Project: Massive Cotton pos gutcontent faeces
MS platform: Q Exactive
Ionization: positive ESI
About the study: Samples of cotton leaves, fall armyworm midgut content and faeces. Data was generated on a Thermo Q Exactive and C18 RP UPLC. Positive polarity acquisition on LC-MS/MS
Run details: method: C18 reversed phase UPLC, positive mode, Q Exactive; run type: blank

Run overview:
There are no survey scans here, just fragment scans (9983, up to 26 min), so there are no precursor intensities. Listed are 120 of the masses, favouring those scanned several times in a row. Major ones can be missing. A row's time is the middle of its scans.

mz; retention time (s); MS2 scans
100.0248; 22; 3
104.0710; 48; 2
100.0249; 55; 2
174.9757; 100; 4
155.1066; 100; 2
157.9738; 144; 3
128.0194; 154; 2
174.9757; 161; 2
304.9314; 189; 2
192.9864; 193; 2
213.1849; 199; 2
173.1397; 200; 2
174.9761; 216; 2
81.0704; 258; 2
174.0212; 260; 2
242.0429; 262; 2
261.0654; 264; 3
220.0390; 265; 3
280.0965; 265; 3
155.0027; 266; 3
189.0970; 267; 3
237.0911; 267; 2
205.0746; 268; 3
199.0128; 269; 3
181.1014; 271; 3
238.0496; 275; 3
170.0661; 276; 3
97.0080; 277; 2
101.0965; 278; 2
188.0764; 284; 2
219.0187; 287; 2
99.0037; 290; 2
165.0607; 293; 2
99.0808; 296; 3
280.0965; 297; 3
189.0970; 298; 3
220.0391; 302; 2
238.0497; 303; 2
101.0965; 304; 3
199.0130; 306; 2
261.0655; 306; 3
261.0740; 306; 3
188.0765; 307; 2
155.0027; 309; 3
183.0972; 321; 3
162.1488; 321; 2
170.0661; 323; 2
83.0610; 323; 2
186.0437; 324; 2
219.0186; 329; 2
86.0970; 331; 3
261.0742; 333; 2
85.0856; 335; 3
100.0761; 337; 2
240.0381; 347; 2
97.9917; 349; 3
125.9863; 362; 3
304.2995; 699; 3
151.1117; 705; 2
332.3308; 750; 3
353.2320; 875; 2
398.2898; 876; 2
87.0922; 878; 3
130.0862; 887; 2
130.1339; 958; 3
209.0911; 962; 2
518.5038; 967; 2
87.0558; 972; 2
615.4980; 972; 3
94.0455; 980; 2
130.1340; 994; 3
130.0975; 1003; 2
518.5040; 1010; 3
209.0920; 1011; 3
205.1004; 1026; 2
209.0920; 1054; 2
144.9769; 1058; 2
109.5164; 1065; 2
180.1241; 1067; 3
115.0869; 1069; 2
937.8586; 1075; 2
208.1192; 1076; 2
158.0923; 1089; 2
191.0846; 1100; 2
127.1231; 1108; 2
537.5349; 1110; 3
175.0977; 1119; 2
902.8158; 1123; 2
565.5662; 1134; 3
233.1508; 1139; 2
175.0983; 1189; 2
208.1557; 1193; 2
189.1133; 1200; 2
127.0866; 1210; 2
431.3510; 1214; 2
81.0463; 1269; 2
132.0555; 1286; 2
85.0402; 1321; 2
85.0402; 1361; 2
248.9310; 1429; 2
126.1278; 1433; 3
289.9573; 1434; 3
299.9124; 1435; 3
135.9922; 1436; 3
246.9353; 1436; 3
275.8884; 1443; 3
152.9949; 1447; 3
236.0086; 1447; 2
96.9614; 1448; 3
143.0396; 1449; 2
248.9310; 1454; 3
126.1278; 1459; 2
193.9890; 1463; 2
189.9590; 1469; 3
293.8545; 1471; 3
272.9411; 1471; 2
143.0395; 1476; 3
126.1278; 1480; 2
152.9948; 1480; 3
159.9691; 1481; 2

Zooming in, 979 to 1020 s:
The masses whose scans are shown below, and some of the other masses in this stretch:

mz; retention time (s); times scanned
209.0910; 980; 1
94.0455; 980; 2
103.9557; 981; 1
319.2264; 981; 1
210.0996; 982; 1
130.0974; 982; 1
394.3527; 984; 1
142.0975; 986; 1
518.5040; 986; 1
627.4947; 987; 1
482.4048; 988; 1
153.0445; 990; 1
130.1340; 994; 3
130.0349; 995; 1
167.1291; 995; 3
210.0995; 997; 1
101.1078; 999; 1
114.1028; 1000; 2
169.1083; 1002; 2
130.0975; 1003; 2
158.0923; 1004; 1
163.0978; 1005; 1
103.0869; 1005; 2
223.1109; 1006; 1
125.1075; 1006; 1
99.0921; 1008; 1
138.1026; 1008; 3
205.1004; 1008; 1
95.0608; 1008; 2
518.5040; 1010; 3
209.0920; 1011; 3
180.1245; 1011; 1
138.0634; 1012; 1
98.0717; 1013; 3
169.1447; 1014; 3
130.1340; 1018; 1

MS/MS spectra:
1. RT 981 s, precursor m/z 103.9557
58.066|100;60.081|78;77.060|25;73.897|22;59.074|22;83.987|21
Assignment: Formula: undetermined. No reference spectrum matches.

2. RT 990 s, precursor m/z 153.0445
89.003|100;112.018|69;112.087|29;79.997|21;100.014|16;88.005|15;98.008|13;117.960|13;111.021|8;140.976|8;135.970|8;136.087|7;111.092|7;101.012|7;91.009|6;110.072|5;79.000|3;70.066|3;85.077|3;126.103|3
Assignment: Formula: undetermined. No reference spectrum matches.

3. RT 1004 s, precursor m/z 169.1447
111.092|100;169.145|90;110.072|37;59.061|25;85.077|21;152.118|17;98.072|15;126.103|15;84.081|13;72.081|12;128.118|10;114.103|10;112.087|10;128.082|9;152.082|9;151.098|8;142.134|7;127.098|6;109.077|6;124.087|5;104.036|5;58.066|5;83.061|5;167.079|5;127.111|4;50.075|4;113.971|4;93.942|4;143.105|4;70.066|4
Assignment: The ion is C8H17N4+.
Assigned peaks:
  m/z 58.066 C3H8N+ (loss of C5H9N3)
  m/z 59.061 C2H7N2+ (loss of C6H10N2)
  m/z 72.081 C4H10N+ (loss of C4H7N3)
  m/z 83.061 C4H7N2+ (loss of C4H10N2)
  m/z 84.081 C5H10N+ (loss of C3H7N3)
  m/z 85.077 C4H9N2+ (loss of C4H8N2)
  m/z 98.072 C4H8N3+ (loss of C4H9N)
  m/z 109.077 C6H9N2+ (loss of C2H8N2)
  m/z 110.072 C5H8N3+ (loss of C3H9N)
  m/z 111.092 C6H11N2+ (loss of C2H6N2)
  m/z 112.087 C5H10N3+ (loss of C3H7N)
  m/z 114.103 C5H12N3+ (loss of C3H5N)
  m/z 124.087 C6H10N3+ (loss of C2H7N)
  m/z 126.103 C6H12N3+ (loss of C2H5N)
  m/z 127.098 C5H11N4+ (loss of C3H6)
  m/z 128.118 C6H14N3+ (loss of C2H3N)
  m/z 142.134 C7H16N3+ (loss of HCN)
  m/z 152.118 C8H14N3+ (loss of NH3)
  m/z 169.145 C8H17N4+ (precursor)

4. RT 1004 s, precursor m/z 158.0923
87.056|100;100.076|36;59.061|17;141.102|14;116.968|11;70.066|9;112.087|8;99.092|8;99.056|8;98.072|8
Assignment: The ion is C6H12N3O2+.
Assigned peaks:
  m/z 59.061 C2H7N2+ (loss of C4H5NO2)
  m/z 70.066 C4H8N+ (loss of C2H4N2O2)
  m/z 87.056 C3H7N2O+ (loss of C3H5NO)
  m/z 98.072 C4H8N3+ (loss of C2H4O2)
  m/z 99.056 C4H7N2O+ (loss of C2H5NO)
  m/z 99.092 C5H11N2+ (loss of CHNO2)
  m/z 100.076 C5H10NO+ (loss of CH2N2O)
  m/z 112.087 C5H10N3+ (loss of CH2O2)

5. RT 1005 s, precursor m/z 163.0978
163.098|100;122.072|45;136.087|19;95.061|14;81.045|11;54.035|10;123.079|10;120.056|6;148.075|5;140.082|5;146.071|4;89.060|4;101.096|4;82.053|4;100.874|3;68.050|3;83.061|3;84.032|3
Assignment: The ion is C8H11N4+.
Assigned peaks:
  m/z 54.035 C3H4N+ (loss of C5H7N3)
  m/z 68.050 C4H6N+ (loss of C4H5N3)
  m/z 81.045 C4H5N2+ (loss of C4H6N2)
  m/z 83.061 C4H7N2+ (loss of C4H4N2)
  m/z 95.061 C5H7N2+ (loss of C3H4N2)
  m/z 120.056 C6H6N3+ (loss of C2H5N)
  m/z 122.072 C6H8N3+ (loss of C2H3N)
  m/z 123.079 C6H9N3+•
  m/z 136.087 C7H10N3+ (loss of HCN)
  m/z 146.071 C8H8N3+ (loss of NH3)
  m/z 148.075 C7H8N4+•
  m/z 163.098 C8H11N4+ (precursor)

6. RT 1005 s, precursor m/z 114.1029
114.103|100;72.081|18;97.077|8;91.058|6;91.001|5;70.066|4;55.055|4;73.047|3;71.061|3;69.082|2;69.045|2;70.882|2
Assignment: The ion is C5H12N3+.
Ranked candidates for C5H11N3 [M+H]+:
  pyrrolidine-1-carboximidamide, N=C(N)N1CCCC1: 0.08
  4,5-dimethyl-4,5-dihydro-1H-imidazol-2-amine, CC1N=C(N)NC1C: 0.03
  4,5,6,7-tetrahydro-1H-1,3-diazepin-2-amine, NC1=NCCCCN1: 0.03
  none of these: 0.86
Assigned peaks:
  m/z 55.055 C4H7+ (loss of CH5N3)
  m/z 69.045 C3H5N2+ (loss of C2H7N)
  m/z 70.066 C4H8N+ (loss of CH4N2)
  m/z 71.061 C3H7N2+ (loss of C2H5N)
  m/z 72.081 C4H10N+ (loss of CH2N2)
  m/z 97.077 C5H9N2+ (loss of NH3)
  m/z 114.103 C5H12N3+ (precursor)

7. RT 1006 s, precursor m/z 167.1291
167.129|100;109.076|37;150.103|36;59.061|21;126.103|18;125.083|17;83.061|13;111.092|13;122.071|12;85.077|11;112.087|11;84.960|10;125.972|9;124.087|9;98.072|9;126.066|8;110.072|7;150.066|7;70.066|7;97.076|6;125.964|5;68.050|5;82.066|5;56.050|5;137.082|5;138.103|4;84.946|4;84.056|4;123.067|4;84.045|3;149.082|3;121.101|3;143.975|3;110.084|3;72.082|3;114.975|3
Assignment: The ion is C8H15N4+.
Assigned peaks:
  m/z 56.050 C3H6N+ (loss of C5H9N3)
  m/z 59.061 C2H7N2+ (loss of C6H8N2)
  m/z 68.050 C4H6N+ (loss of C4H9N3)
  m/z 70.066 C4H8N+ (loss of C4H7N3)
  m/z 72.082 C4H10N+ (loss of C4H5N3)
  m/z 82.066 C5H8N+ (loss of C3H7N3)
  m/z 83.061 C4H7N2+ (loss of C4H8N2)
  m/z 84.056 C3H6N3+ (loss of C5H9N)
  m/z 85.077 C4H9N2+ (loss of C4H6N2)
  m/z 97.076 C5H9N2+ (loss of C3H6N2)
  m/z 98.072 C4H8N3+ (loss of C4H7N)
  m/z 109.076 C6H9N2+ (loss of C2H6N2)
  m/z 110.072 C5H8N3+ (loss of C3H7N)
  m/z 111.092 C6H11N2+ (loss of C2H4N2)
  m/z 112.087 C5H10N3+ (loss of C3H5N)
  m/z 122.071 C6H8N3+ (loss of C2H7N)
  m/z 123.067 C5H7N4+ (loss of C3H8)
  m/z 124.087 C6H10N3+ (loss of C2H5N)
  m/z 125.083 C5H9N4+ (loss of C3H6)
  m/z 126.103 C6H12N3+ (loss of C2H3N)
  m/z 137.082 C6H9N4+ (loss of C2H6)
  m/z 138.103 C7H12N3+ (loss of CH3N)
  m/z 150.103 C8H12N3+ (loss of NH3)
  m/z 167.129 C8H15N4+ (precursor)

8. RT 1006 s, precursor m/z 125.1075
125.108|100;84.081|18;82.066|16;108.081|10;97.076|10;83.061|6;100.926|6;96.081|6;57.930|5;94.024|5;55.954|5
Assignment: The ion is C7H13N2+.
Assigned peaks:
  m/z 82.066 C5H8N+ (loss of C2H5N)
  m/z 83.061 C4H7N2+ (loss of C3H6)
  m/z 84.081 C5H10N+ (loss of C2H3N)
  m/z 96.081 C6H10N+ (loss of CH3N)
  m/z 97.076 C5H9N2+ (loss of C2H4)
  m/z 108.081 C7H10N+ (loss of NH3)
  m/z 125.108 C7H13N2+ (precursor)

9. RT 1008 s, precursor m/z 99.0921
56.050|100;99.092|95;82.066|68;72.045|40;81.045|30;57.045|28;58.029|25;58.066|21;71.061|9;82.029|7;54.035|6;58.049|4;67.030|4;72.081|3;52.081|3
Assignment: The ion is C5H11N2+.
Assigned peaks:
  m/z 54.035 C3H4N+ (loss of C2H7N)
  m/z 56.050 C3H6N+ (loss of C2H5N)
  m/z 57.045 C2H5N2+ (loss of C3H6)
  m/z 58.066 C3H8N+ (loss of C2H3N)
  m/z 71.061 C3H7N2+ (loss of C2H4)
  m/z 82.066 C5H8N+ (loss of NH3)
  m/z 99.092 C5H11N2+ (precursor)

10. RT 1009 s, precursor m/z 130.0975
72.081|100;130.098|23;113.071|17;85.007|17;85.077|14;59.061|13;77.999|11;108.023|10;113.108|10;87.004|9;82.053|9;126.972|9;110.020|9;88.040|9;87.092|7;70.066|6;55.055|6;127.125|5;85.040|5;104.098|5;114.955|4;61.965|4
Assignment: The ion is C5H12N3O+.
Assigned peaks:
  m/z 55.055 C4H7+ (loss of CH5N3O)
  m/z 59.061 C2H7N2+ (loss of C3H5NO)
  m/z 70.066 C4H8N+ (loss of CH4N2O)
  m/z 72.081 C4H10N+ (loss of CH2N2O)
  m/z 85.040 C3H5N2O+ (loss of C2H7N)
  m/z 85.077 C4H9N2+ (loss of CH3NO)
  m/z 87.092 C4H11N2+ (loss of HNCO)
  m/z 113.071 C5H9N2O+ (loss of NH3)
  m/z 130.098 C5H12N3O+ (precursor)

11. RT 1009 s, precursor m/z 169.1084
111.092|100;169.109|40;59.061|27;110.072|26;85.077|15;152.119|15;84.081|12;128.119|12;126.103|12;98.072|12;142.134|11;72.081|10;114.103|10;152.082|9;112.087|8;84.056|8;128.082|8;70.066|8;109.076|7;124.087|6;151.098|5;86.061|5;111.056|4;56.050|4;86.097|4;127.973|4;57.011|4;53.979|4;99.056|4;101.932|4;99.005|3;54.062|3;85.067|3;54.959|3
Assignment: The ion is C7H13N4O+.
Assigned peaks:
  m/z 56.050 C3H6N+ (loss of C4H7N3O)
  m/z 59.061 C2H7N2+ (loss of C5H6N2O)
  m/z 70.066 C4H8N+ (loss of C3H5N3O)
  m/z 72.081 C4H10N+ (loss of C3H3N3O)
  m/z 84.056 C3H6N3+ (loss of C4H7NO)
  m/z 84.081 C5H10N+ (loss of C2H3N3O)
  m/z 85.077 C4H9N2+ (loss of C3H4N2O)
  m/z 86.061 C4H8NO+ (loss of C3H5N3)
  m/z 86.097 C5H12N+ (loss of C2HN3O)
  m/z 98.072 C4H8N3+ (loss of C3H5NO)
  m/z 109.076 C6H9N2+ (loss of CH4N2O)
  m/z 110.072 C5H8N3+ (loss of C2H5NO)
  m/z 111.056 C5H7N2O+ (loss of C2H6N2)
  m/z 111.092 C6H11N2+ (loss of CH2N2O)
  m/z 112.087 C5H10N3+ (loss of C2H3NO)
  m/z 114.103 C5H12N3+ (loss of C2HNO)
  m/z 124.087 C6H10N3+ (loss of CH3NO)
  m/z 126.103 C6H12N3+ (loss of HNCO)
  m/z 128.082 C5H10N3O+ (loss of C2H3N)
  m/z 151.098 C7H11N4+ (loss of H2O)
  m/z 152.082 C7H10N3O+ (loss of NH3)
  m/z 169.109 C7H13N4O+ (precursor)

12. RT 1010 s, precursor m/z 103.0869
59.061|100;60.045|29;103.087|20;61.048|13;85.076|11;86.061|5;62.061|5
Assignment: C4H11N2O+; most likely C4H10N2O as [M+H]+. No structure assigned.
Ranked candidates for C4H10N2O [M+H]+:
  2,5-dimethyl-1,3,4-oxadiazolidine, CC1NNC(C)O1: 0.09
  3,5-dimethyl-1,2,4-oxadiazolidine, CC1NOC(C)N1: 0.03
  none of these: 0.88
Assigned peaks:
  m/z 59.061 C2H7N2+ (loss of C2H4O)
  m/z 60.045 C2H6NO+ (loss of C2H5N)
  m/z 62.061 C2H8NO+ (loss of C2H3N)
  m/z 85.076 C4H9N2+ (loss of H2O)
  m/z 86.061 C4H8NO+ (loss of NH3)
  m/z 103.087 C4H11N2O+ (precursor)

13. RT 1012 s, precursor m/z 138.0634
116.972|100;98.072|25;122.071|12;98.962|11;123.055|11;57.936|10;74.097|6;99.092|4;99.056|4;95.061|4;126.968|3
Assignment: Low-mass fragments fit 98.072 C4H8N3+. Formula: undetermined. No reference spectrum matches.

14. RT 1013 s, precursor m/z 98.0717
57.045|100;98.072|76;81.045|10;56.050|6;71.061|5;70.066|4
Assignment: The ion is C4H8N3+.
Assigned peaks:
  m/z 56.050 C3H6N+ (loss of CH2N2)
  m/z 57.045 C2H5N2+ (loss of C2H3N)
  m/z 71.061 C3H7N2+ (loss of HCN)
  m/z 81.045 C4H5N2+ (loss of NH3)
  m/z 98.072 C4H8N3+ (precursor)

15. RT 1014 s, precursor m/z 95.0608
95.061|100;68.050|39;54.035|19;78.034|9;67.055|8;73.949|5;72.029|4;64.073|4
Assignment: The ion is C5H7N2+.
Assigned peaks:
  m/z 54.035 C3H4N+ (loss of C2H3N)
  m/z 68.050 C4H6N+ (loss of HCN)
  m/z 78.034 C5H4N+ (loss of NH3)
  m/z 95.061 C5H7N2+ (precursor)

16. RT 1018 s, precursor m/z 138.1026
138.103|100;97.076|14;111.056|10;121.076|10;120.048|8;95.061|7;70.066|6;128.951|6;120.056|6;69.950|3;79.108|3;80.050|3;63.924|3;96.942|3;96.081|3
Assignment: The ion is C7H12N3+.
Assigned peaks:
  m/z 70.066 C4H8N+ (loss of C3H4N2)
  m/z 80.050 C5H6N+ (loss of C2H6N2)
  m/z 95.061 C5H7N2+ (loss of C2H5N)
  m/z 96.081 C6H10N+ (loss of CH2N2)
  m/z 97.076 C5H9N2+ (loss of C2H3N)
  m/z 121.076 C7H9N2+ (loss of NH3)
  m/z 138.103 C7H12N3+ (precursor)

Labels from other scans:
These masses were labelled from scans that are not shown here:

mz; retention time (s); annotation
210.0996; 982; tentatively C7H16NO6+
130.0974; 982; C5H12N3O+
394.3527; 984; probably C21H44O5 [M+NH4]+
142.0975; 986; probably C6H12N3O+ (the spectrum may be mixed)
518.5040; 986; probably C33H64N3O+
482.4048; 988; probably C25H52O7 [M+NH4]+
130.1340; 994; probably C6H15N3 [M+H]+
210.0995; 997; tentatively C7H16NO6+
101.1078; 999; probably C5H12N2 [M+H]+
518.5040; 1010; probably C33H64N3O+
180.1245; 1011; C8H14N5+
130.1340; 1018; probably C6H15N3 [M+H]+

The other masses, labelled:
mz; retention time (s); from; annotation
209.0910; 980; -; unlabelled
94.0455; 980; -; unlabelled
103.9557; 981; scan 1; unlabelled
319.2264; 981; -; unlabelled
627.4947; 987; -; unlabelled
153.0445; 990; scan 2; unlabelled
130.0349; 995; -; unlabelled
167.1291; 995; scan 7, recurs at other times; C8H15N4+ (perhaps background, or a peak's tail)
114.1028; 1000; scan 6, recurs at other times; C5H12N3+ (perhaps background, or a peak's tail)
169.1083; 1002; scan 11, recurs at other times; C7H13N4O+ (perhaps background, or a peak's tail)
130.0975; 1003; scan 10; C5H12N3O+
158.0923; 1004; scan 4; C6H12N3O2+
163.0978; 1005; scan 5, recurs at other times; C8H11N4+ (perhaps background, or a peak's tail)
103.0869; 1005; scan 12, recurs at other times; probably C4H10N2O [M+H]+ (perhaps background, or a peak's tail)
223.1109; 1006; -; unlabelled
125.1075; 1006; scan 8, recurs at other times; C7H13N2+ (perhaps background, or a peak's tail)
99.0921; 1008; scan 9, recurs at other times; C5H11N2+ (perhaps background, or a peak's tail)
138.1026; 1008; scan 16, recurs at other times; C7H12N3+ (perhaps background, or a peak's tail)
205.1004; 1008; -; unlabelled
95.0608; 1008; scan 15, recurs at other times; C5H7N2+ (perhaps background, or a peak's tail)
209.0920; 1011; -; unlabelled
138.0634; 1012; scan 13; unlabelled
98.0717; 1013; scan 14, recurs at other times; C4H8N3+ (perhaps background, or a peak's tail)
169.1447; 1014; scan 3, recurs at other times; C8H17N4+ (perhaps background, or a peak's tail)